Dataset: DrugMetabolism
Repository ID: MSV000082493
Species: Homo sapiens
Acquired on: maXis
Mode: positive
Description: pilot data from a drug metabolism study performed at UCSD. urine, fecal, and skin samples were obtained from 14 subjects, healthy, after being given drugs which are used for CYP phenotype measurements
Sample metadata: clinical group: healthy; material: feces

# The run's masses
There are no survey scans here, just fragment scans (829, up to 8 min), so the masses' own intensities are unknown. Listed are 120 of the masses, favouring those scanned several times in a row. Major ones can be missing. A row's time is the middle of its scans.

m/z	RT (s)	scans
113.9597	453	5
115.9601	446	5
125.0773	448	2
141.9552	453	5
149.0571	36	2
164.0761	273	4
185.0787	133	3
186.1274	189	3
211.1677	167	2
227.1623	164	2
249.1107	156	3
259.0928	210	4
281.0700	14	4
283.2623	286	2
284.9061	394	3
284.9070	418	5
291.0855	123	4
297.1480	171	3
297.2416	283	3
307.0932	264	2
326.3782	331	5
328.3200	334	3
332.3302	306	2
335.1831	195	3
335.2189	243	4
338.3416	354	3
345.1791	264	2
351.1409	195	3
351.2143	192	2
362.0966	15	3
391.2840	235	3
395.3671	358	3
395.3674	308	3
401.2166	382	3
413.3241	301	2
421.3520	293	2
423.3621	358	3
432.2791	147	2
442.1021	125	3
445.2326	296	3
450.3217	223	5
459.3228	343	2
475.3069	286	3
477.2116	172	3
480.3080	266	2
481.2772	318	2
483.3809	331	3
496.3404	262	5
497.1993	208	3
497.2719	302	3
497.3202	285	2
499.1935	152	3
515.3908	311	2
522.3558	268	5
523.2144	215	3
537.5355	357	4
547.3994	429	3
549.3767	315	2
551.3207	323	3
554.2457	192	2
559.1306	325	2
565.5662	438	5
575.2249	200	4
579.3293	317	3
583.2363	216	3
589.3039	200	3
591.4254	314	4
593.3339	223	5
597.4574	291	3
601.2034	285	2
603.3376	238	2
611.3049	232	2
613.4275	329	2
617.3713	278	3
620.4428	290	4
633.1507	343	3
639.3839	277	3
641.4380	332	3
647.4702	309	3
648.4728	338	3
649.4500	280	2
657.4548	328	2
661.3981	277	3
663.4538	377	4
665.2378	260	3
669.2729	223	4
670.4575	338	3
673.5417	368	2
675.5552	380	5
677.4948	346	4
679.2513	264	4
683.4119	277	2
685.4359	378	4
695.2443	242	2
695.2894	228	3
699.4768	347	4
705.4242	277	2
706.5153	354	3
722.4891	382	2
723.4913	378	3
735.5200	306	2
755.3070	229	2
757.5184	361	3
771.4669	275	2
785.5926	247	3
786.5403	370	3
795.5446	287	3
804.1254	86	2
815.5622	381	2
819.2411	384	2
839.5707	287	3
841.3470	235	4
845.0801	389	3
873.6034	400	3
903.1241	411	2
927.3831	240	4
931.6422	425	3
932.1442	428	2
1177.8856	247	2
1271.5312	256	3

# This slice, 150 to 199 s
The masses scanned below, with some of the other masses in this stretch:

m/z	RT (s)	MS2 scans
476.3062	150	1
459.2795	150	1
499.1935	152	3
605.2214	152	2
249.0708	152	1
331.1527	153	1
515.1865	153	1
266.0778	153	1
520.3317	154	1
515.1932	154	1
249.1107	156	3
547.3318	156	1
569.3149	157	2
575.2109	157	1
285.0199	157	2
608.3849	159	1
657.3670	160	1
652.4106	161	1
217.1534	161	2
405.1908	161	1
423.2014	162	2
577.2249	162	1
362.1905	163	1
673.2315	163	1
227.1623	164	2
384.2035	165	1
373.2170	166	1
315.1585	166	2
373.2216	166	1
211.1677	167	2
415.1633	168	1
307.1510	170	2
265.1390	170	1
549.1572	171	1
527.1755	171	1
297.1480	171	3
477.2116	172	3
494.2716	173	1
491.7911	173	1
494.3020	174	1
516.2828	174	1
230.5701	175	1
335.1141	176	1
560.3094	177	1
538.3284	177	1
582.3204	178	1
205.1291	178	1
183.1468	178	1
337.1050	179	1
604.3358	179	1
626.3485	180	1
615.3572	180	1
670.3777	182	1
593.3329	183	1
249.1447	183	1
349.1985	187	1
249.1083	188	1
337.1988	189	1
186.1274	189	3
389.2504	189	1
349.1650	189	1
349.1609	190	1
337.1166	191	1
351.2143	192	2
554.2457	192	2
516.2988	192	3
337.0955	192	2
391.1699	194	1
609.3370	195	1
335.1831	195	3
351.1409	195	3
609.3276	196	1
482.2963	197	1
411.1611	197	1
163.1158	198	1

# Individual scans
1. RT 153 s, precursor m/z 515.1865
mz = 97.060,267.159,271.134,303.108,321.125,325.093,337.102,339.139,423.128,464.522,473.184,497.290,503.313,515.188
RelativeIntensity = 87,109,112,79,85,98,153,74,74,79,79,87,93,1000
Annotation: Tentative composition C25H32NaO10+. Another ion of the same compound would help confirm this.

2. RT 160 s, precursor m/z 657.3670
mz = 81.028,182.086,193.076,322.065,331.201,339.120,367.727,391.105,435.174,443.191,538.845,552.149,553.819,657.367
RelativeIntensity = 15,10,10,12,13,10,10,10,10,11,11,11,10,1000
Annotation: The ion is C28H58NaO15+. Another ion of the same compound would help confirm this.

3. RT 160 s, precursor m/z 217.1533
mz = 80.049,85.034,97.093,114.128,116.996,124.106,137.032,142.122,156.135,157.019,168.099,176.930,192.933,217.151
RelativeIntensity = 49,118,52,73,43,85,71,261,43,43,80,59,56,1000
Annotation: Tentative composition C10H21N2O3+. A better scan would help confirm this.

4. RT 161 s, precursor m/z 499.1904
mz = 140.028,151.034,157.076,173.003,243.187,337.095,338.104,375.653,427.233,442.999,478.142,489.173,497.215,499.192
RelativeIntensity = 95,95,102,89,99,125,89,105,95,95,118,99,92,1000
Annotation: The ion is C25H32NaO9+. Another ion of the same compound would help confirm this.

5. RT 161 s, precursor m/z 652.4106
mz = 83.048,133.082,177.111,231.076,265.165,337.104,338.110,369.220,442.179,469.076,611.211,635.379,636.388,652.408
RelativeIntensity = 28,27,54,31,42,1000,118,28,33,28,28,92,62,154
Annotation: Tentative composition C28H62NO15+.

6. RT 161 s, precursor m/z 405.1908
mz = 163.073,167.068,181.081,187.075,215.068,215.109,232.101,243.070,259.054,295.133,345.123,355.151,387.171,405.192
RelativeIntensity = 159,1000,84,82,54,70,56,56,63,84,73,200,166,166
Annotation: Tentative composition C22H29O7+. Estimated probability 0.79.
Ranked candidates for C22H30O8 [M+H-H2O]+: 15% 5,5'-Dimethoxysecoisolariciresinol, COc1cc(CC(CO)C(CO)Cc2cc(OC)c(O)c(OC)c2)cc(OC)c1O; 85% not listed
Assigned peaks: 405.192 precursor; 355.151 C21H23O5+; 295.133 C19H19O3+; 215.068 C13H11O3+ (loss of C9H18O4); 187.075 C12H11O2+; 167.068 C9H11O3+

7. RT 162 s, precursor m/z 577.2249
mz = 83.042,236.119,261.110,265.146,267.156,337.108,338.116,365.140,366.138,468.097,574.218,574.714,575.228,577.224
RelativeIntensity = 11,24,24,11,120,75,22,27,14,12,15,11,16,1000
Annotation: Ion C27H38NaO12+, likely [M+Na]+ of C27H38O12; structure open. Another ion of the same compound would help confirm this. Estimated probability 0.85.
Assigned peaks: 577.224 precursor; 337.108 C11H22NaO10+

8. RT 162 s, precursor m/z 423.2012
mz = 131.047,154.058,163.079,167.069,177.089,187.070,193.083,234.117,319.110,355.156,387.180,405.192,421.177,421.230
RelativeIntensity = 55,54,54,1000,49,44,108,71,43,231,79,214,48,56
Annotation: Ion C22H31O8+, likely [M+H]+ of C22H30O8; structure open. Estimated probability 0.71.
Ranked candidates for C22H30O8 [M+H]+: 40% 5,5'-Dimethoxysecoisolariciresinol, COc1cc(CC(CO)C(CO)Cc2cc(OC)c(O)c(OC)c2)cc(OC)c1O; 60% not listed
Assigned peaks: 405.192 C22H29O7+ (loss of H2O); 387.180 C22H27O6+ (loss of 2 H2O); 193.083 C11H13O3+; 177.089 C11H13O2+; 167.069 C9H11O3+

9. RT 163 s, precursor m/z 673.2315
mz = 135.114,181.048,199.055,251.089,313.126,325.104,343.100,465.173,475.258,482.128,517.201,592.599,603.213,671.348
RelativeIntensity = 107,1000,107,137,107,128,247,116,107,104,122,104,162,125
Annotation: Ion C30H41O17+, likely [M+H]+ of C30H40O17; structure open. Estimated probability 0.91. Likely class: Tannins. A better scan would help confirm this.
Assigned peaks: 517.201 C27H33O10+ (loss of C3H8O7); 465.173 C23H29O10+; 343.100 C15H19O9+; 325.104 C19H17O5+; 313.126 C15H21O7+; 251.089 C13H15O5+; 181.048 C9H9O4+

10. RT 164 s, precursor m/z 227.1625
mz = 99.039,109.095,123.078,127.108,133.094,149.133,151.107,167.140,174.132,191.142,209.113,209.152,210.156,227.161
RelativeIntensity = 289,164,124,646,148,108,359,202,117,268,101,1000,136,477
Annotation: Ion C13H23O3+, likely [M+H]+ of C13H22O3; structure open. Much of the strong signal is not assigned to this ion.

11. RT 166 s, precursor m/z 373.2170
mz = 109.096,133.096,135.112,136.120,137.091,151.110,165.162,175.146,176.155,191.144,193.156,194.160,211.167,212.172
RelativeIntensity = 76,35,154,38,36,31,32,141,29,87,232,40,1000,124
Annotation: Ion C19H33O7+, likely [M+H]+ of C19H32O7; structure open. Estimated probability 0.76.
Assigned peaks: 211.167 C13H23O2+ (loss of C6H10O5); 193.156 C13H21O+ (loss of C6H12O6); 191.144 C13H19O+ (loss of C6H14O6); 175.146 C13H19+ (loss of C6H14O7)

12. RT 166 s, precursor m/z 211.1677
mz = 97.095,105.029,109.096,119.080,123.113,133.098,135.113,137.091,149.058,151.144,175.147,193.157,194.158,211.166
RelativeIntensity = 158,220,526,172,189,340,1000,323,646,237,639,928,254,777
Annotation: Neutral losses: H2O to 193.157, 2 H2O to 175.147.

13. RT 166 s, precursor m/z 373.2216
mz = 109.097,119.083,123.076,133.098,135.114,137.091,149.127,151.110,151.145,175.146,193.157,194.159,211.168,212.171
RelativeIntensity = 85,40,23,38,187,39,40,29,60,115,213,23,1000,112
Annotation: Ion C19H33O7+, likely [M+H]+ of C19H32O7; structure open. A better scan would help confirm this. Estimated probability 0.74.
Assigned peaks: 211.168 C13H23O2+ (loss of C6H10O5); 193.157 C13H21O+ (loss of C6H12O6); 175.146 C13H19+ (loss of C6H14O7)

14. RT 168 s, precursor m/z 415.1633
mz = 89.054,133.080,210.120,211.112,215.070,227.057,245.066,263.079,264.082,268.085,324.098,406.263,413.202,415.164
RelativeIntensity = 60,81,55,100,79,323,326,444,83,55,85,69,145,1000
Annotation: Neutral losses: C3H9NO2 to 324.098.

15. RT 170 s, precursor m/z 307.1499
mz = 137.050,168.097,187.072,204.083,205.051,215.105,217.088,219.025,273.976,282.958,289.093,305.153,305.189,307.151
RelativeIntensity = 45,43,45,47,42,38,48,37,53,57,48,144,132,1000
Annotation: Tentative composition C15H24NaO5+. A better scan would help confirm this.

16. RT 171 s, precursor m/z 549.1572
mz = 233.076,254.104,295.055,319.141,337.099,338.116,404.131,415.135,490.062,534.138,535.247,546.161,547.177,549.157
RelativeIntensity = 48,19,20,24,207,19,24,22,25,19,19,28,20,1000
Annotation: Ion C24H30NaO13+, likely [M+Na]+ of C24H30O13; structure open. Another ion of the same compound would help confirm this. Estimated probability 0.70.
Assigned peaks: 549.157 precursor; 337.099 C9H21O13+; 233.076 C11H14NaO4+

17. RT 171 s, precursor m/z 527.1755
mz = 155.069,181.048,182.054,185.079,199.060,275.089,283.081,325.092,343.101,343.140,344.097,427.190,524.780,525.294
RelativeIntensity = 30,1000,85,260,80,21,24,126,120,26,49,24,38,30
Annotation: Appears at about the same time as scan 16, and the two masses fit one molecule, C24H30O13, as [M+Na]+ there and [M+H]+ here. Tentatively COc1cc(C(=O)OCC2OC(Oc3cc(OC)c(OC)c(OC)c3)C(O)C(O)C2O)cc(OC)c1O or a related isomer (C24H30O13, [M+H]+). Estimated probability 0.52. Likely class: Tannins.
Ranked candidates for C24H30O13 [M+H]+: 12% COc1cc(C(=O)OCC2OC(Oc3cc(OC)c(OC)c(OC)c3)C(O)C(O)C2O)cc(OC)c1O; 4% COc1cc(OC)c(OC2OC(COC(=O)c3cc(OC)c(O)c(OC)c3)C(O)C(O)C2O)c(OC)c1 (in silico); 84% not listed
Assigned peaks: 343.101 C15H19O9+ (loss of C9H12O4); 325.092 C15H17O8+; 199.060 C9H11O5+; 185.079 C9H13O4+; 181.048 C9H9O4+

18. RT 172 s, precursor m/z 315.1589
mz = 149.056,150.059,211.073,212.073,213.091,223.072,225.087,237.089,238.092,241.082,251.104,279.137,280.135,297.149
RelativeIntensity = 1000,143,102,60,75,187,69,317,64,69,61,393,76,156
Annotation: The ion is C19H23O4+. A better scan would help confirm this. Much of the strong signal is not assigned to this ion.

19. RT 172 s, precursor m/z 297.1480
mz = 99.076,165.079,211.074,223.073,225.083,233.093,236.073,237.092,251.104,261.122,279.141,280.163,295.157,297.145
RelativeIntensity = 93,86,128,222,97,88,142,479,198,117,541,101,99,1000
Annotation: Tentative composition C19H21O3+.

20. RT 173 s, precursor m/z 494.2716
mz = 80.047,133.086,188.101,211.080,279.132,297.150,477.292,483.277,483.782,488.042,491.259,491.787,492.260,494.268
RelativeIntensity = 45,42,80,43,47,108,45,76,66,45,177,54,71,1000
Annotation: Tentative composition C26H40NO8+. Another ion of the same compound would help confirm this.

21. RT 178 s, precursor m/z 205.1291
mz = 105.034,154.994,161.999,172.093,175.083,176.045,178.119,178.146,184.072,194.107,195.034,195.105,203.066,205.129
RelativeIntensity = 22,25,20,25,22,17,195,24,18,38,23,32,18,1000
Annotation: The ion is C10H18N2NaO+. A better scan would help confirm this. Estimated probability 0.92.
Assigned peaks: 205.129 precursor; 178.119 C9H17NNaO+ (loss of HCN); 175.083 C8H12N2NaO+ (loss of C2H6); 105.034 C7H5O+

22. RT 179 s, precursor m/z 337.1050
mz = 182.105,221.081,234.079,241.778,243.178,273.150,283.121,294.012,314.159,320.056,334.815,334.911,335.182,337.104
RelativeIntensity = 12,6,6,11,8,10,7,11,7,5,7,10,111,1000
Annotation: The ion is C18H18NaO5+. Another ion of the same compound would help confirm this.

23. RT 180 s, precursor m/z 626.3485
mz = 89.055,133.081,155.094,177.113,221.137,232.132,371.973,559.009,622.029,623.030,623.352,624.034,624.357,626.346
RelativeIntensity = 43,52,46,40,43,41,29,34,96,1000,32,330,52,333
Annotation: Tentative composition C32H52NO11+. A better scan would help confirm this. Much of the strong signal is not assigned to this ion.

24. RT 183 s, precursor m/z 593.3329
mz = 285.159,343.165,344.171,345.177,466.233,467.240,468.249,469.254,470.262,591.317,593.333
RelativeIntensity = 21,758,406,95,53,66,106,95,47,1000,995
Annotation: Ion C33H45N4O6+, likely [M+H]+ of C33H44N4O6; structure open. Estimated probability 0.85. Likely class: Tetrapyrroles and derivatives.
Ranked candidates for C33H44N4O6 [M+H]+: 12% CCC1=C(C)C(=O)NC1CC1=NC(=Cc2[nH]c(CC3NC(=O)C(CC)C3C)c(C)c2CCC(=O)O)C(CCC(=O)O)=C1C (in silico); 4% CCC=C(C)C(Cc1[nH]c(C=C2N=C(CC3NC(=O)C(C)=C3CC)C(C)=C2CCC(=O)O)c(CCC(=O)O)c1C)NC=O; 84% not listed
Assigned peaks: 593.333 precursor; 469.254 C28H37O6+ (loss of C5H8N4); 467.240 C28H35O6+ (loss of C5H10N4)

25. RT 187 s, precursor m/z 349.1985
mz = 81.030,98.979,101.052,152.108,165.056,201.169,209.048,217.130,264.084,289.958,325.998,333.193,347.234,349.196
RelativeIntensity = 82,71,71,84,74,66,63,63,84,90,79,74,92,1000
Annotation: Tentative composition C20H29O5+. A better scan would help confirm this.

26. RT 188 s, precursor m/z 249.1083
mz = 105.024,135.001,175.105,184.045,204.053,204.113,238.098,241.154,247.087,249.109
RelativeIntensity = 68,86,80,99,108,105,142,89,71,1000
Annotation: The ion is C12H18NaO4+. Another ion of the same compound would help confirm this.

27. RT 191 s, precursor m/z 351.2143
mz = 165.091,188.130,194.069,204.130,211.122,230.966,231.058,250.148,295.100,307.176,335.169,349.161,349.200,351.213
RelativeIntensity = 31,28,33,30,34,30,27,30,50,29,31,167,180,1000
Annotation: Tentative composition C18H32NaO5+. A better scan would help confirm this.

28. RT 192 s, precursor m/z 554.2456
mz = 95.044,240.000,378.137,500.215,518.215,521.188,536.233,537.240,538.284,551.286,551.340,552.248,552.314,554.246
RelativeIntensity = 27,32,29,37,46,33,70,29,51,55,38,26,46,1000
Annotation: Neutral losses: H2O to 536.233, 3 H2O to 500.215.

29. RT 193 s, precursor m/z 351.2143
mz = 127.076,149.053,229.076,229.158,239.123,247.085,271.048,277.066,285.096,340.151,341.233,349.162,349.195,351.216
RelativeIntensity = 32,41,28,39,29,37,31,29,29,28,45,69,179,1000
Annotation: Tentative composition C18H32NaO5+. A better scan would help confirm this.

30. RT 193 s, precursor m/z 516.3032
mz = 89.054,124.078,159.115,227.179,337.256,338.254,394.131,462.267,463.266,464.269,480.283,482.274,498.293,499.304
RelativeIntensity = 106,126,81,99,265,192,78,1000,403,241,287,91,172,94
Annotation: Tentative composition C26H46NO7S+. Estimated probability 0.79. Likely class: Steroids and steroid derivatives.
Assigned peaks: 463.266 C23H43O7S+ (loss of C3H3N); 462.267 C26H40NO4S+ (loss of 3 H2O); 338.254 C16H36NO6+ (loss of C10H10OS); 227.179 C17H23+; 159.115 C12H15+

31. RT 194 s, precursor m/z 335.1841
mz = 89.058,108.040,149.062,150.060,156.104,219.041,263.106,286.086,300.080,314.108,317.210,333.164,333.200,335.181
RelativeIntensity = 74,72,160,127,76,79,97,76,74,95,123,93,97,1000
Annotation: Tentative composition C17H28NaO5+. Another ion of the same compound would help confirm this.

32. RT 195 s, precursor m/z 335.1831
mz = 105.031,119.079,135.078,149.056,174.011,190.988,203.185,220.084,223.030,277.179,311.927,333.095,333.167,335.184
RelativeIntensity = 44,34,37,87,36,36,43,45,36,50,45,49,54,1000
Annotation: Tentative composition C17H28NaO5+. Another ion of the same compound would help confirm this.

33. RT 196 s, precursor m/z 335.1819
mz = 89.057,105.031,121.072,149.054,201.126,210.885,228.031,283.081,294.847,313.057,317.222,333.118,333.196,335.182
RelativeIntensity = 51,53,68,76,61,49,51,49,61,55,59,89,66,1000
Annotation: Tentative composition C17H28NaO5+. Another ion of the same compound would help confirm this.

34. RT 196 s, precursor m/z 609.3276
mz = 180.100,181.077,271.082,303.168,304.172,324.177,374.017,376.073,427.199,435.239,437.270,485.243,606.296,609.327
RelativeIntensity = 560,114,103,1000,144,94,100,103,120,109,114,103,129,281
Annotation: Ion C33H45N4O7+, likely [M+H]+ of C33H44N4O7; structure open. Estimated probability 0.81. Likely class: Tetrapyrroles and derivatives. A better scan would help confirm this.
Ranked candidates for C33H44N4O7 [M+H]+: 25% CCC1=C(C)C(Cc2[nH]c(Cc3[nH]c(CC4NC(=O)C(C)=C4CCO)c(C)c3CCC(=O)O)c(CCC(=O)O)c2C)NC1=O; 3% CC=C1C(=O)NC(Cc2[nH]c(Cc3[nH]c(=CC4NC(=O)C(C)C4CC)c(=CO)c3CCC(=O)O)c(CCC(=O)O)c2C)C1C; 3% CCC1C(=O)NC(Cc2[nH]c(Cc3[nH]c(C=C4NC(=O)C(C)C4CC)c(C)c3CCC(=O)O)c(CCC(=O)O)c2C)C1=CO; 69% not listed
Assigned peaks: 609.327 precursor; 485.243 C30H33N2O4+; 427.199 C22H27N4O5+ (loss of C11H18O2); 181.077 C12H9N2+

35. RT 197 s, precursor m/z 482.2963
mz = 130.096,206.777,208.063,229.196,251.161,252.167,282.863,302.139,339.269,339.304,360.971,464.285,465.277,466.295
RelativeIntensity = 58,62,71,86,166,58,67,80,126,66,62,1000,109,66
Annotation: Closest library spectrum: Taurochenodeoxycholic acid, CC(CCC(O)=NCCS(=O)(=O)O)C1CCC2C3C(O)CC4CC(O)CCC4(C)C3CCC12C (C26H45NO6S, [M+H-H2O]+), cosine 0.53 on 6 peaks; too weak to name it. Candidate ion formulas, none certain: C28H40N3O4+, score 0.09. Neutral losses: H2O to 464.285.

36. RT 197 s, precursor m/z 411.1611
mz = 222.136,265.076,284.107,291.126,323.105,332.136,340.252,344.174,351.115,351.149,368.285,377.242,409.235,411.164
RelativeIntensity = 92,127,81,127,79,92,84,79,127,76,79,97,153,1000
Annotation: Tentative composition C18H28NaO9+. A better scan would help confirm this.

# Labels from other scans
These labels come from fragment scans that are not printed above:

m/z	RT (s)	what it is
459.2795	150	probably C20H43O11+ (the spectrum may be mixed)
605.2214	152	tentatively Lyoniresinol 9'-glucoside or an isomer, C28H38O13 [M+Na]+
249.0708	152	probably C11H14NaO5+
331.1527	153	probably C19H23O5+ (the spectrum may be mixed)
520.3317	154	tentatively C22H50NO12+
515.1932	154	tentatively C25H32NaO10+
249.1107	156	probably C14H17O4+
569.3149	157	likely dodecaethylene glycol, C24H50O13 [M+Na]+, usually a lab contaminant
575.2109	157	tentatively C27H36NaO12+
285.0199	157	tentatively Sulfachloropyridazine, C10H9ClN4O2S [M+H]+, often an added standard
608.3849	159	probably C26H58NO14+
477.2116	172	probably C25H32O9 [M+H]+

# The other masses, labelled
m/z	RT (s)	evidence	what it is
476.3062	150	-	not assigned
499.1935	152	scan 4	probably C25H32NaO9+
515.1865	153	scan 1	tentatively C25H32NaO10+
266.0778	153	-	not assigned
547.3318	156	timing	probably [M+H]+ of the molecule that gives 569.3149 (likely dodecaethylene glycol), usually a lab contaminant
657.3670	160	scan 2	probably C28H58NaO15+
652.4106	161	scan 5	tentatively C28H62NO15+
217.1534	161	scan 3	tentatively C10H21N2O3+
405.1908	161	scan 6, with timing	probably [M+H-H2O]+ of the molecule that gives 423.2014 (C22H30O8)
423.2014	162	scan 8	probably C22H30O8 [M+H]+
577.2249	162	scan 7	probably C27H38O12 [M+Na]+
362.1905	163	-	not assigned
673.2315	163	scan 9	probably C30H40O17 [M+H]+
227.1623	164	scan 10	probably C13H22O3 [M+H]+ (the spectrum may be mixed)
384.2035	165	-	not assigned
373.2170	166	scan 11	probably C19H32O7 [M+H]+
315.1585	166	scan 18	probably C19H23O4+ (the spectrum may be mixed)
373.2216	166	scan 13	probably C19H32O7 [M+H]+
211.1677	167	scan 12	not assigned
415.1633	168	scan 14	not assigned
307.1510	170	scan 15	tentatively C15H24NaO5+
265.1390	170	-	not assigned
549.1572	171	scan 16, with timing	probably [M+Na]+ of the molecule that gives 527.1755 (C24H30O13)
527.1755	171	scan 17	tentatively COc1cc(C(=O)OCC2OC(Oc3cc(OC)c(OC)c(OC)c3)C(O)C(O)C2O)cc(OC)c1O or an isomer, C24H30O13 [M+H]+
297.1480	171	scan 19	tentatively C19H21O3+
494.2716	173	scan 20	tentatively C26H40NO8+
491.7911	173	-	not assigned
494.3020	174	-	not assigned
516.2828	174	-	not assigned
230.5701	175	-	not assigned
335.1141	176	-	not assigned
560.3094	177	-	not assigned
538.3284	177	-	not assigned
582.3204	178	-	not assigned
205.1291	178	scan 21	probably C10H18N2NaO+
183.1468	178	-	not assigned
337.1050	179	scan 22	probably C18H18NaO5+
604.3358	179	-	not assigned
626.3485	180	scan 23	tentatively C32H52NO11+ (the spectrum may be mixed)
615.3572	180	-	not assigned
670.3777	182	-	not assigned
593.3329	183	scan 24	probably C33H44N4O6 [M+H]+
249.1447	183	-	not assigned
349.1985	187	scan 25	tentatively C20H29O5+
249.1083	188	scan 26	probably C12H18NaO4+
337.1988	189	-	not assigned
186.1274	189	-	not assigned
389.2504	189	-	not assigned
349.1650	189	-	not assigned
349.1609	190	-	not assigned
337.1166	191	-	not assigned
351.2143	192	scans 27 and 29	tentatively C18H32NaO5+
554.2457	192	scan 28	not assigned
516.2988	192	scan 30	tentatively C26H46NO7S+
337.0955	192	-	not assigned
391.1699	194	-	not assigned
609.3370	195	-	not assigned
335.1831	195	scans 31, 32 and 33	tentatively C17H28NaO5+
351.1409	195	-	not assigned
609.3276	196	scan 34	probably C33H44N4O7 [M+H]+
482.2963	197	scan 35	not assigned
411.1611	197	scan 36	tentatively C18H28NaO9+
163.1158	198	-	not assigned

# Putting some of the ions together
- At 157 s, 2 masses probably come from one molecule, likely dodecaethylene glycol (C24H50O13), usually a lab contaminant: 569.3149 [M+Na]+ and 547.3318 [M+H]+.
- At 162 s, 2 masses probably come from one molecule, C22H30O8: 423.2014 [M+H]+ and 405.1908 [M+H-H2O]+.
- At 171 s, 2 masses probably come from one molecule, tentatively COc1cc(C(=O)OCC2OC(Oc3cc(OC)c(OC)c(OC)c3)C(O)C(O)C2O)cc(OC)c1O or an isomer (C24H30O13): 527.1755 [M+H]+ and 549.1572 [M+Na]+.